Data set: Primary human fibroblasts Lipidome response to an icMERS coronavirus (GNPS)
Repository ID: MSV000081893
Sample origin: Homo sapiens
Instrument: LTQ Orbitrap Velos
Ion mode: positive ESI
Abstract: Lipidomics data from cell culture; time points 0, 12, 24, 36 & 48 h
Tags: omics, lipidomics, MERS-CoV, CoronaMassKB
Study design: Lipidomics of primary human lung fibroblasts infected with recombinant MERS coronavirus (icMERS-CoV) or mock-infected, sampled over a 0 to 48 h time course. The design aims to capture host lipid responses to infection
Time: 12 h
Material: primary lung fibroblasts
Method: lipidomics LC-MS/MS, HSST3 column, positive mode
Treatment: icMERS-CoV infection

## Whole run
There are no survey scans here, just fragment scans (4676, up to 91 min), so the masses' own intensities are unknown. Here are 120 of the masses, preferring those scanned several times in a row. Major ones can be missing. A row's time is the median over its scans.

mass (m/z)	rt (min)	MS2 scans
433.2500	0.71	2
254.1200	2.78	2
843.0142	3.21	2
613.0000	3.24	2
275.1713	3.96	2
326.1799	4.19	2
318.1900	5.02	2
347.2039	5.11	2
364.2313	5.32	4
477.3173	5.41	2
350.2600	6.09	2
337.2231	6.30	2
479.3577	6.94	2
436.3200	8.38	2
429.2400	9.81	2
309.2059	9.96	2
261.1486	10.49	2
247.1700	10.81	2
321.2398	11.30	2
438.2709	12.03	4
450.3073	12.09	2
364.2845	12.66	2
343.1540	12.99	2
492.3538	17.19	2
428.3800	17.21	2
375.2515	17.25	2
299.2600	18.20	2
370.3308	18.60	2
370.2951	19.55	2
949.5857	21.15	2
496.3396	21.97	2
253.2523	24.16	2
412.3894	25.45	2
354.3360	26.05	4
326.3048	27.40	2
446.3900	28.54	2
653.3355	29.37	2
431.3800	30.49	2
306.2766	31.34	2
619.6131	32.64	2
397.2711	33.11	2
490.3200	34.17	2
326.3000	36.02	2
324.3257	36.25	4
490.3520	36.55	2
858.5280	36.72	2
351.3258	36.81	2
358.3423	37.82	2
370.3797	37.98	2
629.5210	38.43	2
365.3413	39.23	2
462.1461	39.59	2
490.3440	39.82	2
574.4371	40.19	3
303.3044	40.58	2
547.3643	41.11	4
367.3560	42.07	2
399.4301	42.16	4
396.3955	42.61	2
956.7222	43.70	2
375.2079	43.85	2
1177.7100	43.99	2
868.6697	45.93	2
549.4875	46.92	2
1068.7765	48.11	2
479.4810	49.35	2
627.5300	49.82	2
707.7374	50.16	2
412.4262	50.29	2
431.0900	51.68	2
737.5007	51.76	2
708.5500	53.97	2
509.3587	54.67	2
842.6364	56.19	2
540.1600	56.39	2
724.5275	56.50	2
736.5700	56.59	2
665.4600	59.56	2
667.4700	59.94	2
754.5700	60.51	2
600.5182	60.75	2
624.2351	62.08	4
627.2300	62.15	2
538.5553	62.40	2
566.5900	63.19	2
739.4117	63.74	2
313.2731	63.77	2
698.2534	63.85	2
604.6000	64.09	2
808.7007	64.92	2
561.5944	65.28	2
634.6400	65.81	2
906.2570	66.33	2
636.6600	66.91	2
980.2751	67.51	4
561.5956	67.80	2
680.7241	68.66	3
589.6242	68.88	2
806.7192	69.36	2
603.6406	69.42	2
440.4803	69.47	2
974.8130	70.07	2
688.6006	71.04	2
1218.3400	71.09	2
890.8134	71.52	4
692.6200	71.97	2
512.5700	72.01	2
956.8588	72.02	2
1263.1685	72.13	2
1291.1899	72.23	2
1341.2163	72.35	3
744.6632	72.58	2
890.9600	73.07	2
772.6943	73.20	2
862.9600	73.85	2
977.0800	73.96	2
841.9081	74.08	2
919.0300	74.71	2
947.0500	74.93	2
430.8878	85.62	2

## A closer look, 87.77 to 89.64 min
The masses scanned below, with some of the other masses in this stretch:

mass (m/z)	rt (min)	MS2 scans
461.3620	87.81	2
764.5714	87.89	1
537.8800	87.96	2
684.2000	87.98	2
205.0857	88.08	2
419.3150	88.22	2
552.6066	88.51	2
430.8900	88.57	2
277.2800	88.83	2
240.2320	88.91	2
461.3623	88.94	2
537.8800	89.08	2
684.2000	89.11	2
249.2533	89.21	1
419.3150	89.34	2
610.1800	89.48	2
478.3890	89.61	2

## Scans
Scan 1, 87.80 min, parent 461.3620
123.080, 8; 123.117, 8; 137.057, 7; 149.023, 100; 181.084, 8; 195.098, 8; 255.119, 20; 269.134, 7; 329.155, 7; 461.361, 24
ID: Tentative composition C29H49O4+. A better scan would help confirm this. (p = 0.77).
Structure candidates for C29H48O4 [M+H]+, most likely first: 0.12 1-O-decyl 2-O-undecyl benzene-1,2-dicarboxylate, CCCCCCCCCCCOC(=O)c1ccccc1C(=O)OCCCCCCCCCC; 0.06 1-O-decyl 2-O-(9-methyldecyl) benzene-1,2-dicarboxylate, CCCCCCCCCCOC(=O)c1ccccc1C(=O)OCCCCCCCCC(C)C; 0.04 2-O-(8-methylnonyl) 1-O-undecyl benzene-1,2-dicarboxylate, CCCCCCCCCCCOC(=O)c1ccccc1C(=O)OCCCCCCCC(C)C; 0.03 2-O-hexan-3-yl 1-O-pentadecyl benzene-1,2-dicarboxylate, CCCCCCCCCCCCCCCOC(=O)c1ccccc1C(=O)OC(CC)CCC; 0.03 1-O-octyl 2-O-tridecyl benzene-1,2-dicarboxylate, CCCCCCCCCCCCCOC(=O)c1ccccc1C(=O)OCCCCCCCC; 0.72 not listed

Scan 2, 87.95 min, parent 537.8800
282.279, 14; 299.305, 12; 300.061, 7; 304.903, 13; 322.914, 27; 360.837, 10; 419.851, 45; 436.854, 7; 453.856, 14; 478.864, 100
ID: Reads as inorganic or metal-containing ion. (p = 0.80)

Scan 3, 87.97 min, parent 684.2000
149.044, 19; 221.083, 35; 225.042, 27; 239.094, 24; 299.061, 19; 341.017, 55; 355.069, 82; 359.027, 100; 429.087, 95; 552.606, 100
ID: Reads as siloxane background ion. (p = 0.95)

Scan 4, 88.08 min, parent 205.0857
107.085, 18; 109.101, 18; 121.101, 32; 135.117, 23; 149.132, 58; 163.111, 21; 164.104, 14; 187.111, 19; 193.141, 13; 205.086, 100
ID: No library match. No confident formula. Low-mass fragments fit 107.085 C8H11+.

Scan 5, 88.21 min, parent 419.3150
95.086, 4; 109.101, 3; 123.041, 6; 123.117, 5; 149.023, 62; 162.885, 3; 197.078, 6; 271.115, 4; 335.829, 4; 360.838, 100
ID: C26H43O4+; most likely C26H42O4 as [M+H]+. No structure assigned. Some main peaks are unassigned, so the spectrum may be mixed.

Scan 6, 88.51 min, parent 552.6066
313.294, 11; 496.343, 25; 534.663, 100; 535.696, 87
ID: Tentative composition C37H78NO+.

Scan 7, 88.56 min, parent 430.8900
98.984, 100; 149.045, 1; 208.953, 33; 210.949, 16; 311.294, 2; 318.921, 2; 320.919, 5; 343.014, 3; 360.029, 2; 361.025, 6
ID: Reads as inorganic or metal-containing ion. (p = 0.80)

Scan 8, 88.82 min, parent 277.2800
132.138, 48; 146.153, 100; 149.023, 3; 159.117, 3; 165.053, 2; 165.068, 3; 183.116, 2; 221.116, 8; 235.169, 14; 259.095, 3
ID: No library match. No confident formula.

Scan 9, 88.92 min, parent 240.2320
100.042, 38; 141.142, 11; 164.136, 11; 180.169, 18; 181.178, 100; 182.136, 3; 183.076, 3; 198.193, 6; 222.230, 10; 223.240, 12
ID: Composition C15H30NO+; not identified further. A better scan would help confirm this. Some main peaks are unassigned, so the spectrum may be mixed.

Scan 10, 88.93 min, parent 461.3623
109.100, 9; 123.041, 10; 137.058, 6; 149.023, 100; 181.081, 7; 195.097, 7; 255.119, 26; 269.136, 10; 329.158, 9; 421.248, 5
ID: C29H49O4+; most likely C29H48O4 as [M+H]+. No structure assigned. (p = 0.88). Likely class: Benzene and substituted derivatives. A better scan would help confirm this.
Structure candidates for C29H48O4 [M+H]+, most likely first: 0.20 1-O-decyl 2-O-undecyl benzene-1,2-dicarboxylate, CCCCCCCCCCCOC(=O)c1ccccc1C(=O)OCCCCCCCCCC; 0.03 CCCCCCCCCCCCCCOC(=O)c1ccccc1C(=O)OC(C(C)C)C(C)C; 0.03 2-O-heptan-2-yl 1-O-tetradecyl benzene-1,2-dicarboxylate, CCCCCCCCCCCCCCOC(=O)c1ccccc1C(=O)OC(C)CCCCC; 0.74 not listed

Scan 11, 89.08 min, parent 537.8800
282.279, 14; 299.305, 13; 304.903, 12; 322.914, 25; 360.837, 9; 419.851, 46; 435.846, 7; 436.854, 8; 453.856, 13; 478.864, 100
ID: Reads as inorganic or metal-containing ion. (p = 0.80)

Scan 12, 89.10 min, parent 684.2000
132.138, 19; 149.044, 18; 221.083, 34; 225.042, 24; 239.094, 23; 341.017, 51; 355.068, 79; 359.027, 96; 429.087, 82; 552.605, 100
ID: Reads as siloxane background ion. (p = 0.95)

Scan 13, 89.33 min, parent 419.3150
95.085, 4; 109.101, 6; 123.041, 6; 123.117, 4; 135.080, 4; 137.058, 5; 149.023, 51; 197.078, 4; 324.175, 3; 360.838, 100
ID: C26H43O4+; most likely C26H42O4 as [M+H]+. No structure assigned. Some main peaks are unassigned, so the spectrum may be mixed.

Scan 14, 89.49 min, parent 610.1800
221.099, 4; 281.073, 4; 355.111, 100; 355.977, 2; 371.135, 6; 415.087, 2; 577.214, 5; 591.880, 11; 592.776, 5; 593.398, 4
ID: Reads as siloxane background ion. A better scan would help confirm this. (p = 0.93)

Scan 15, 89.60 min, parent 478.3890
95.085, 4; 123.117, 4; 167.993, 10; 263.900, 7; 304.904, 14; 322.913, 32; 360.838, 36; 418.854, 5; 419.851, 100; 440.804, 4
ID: Tentative composition C29H52NO4+. A better scan would help confirm this. Some main peaks are unassigned, so the spectrum may be mixed.

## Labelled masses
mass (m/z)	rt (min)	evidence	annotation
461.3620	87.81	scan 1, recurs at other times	tentatively C29H49O4+ (perhaps background, or a peak's tail)
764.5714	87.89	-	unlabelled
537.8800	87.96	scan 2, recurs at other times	probably an inorganic or metal-containing ion (perhaps background, or a peak's tail)
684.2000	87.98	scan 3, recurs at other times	probably a siloxane background ion (perhaps background, or a peak's tail)
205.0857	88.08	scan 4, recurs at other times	unlabelled (perhaps background, or a peak's tail)
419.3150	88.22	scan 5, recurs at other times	probably C26H42O4 [M+H]+ (the spectrum may be mixed) (perhaps background, or a peak's tail)
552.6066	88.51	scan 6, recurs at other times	tentatively C37H78NO+ (perhaps background, or a peak's tail)
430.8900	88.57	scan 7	probably an inorganic or metal-containing ion
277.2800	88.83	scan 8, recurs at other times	unlabelled (perhaps background, or a peak's tail)
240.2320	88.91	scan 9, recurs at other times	probably C15H30NO+ (the spectrum may be mixed) (perhaps background, or a peak's tail)
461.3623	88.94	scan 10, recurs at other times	probably C29H48O4 [M+H]+ (perhaps background, or a peak's tail)
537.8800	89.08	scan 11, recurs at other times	probably an inorganic or metal-containing ion (perhaps background, or a peak's tail)
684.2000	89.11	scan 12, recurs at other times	probably a siloxane background ion (perhaps background, or a peak's tail)
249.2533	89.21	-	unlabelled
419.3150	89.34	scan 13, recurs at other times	probably C26H42O4 [M+H]+ (the spectrum may be mixed) (perhaps background, or a peak's tail)
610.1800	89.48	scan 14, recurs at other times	probably a siloxane background ion (perhaps background, or a peak's tail)
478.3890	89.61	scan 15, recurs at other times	tentatively C29H52NO4+ (the spectrum may be mixed) (perhaps background, or a peak's tail)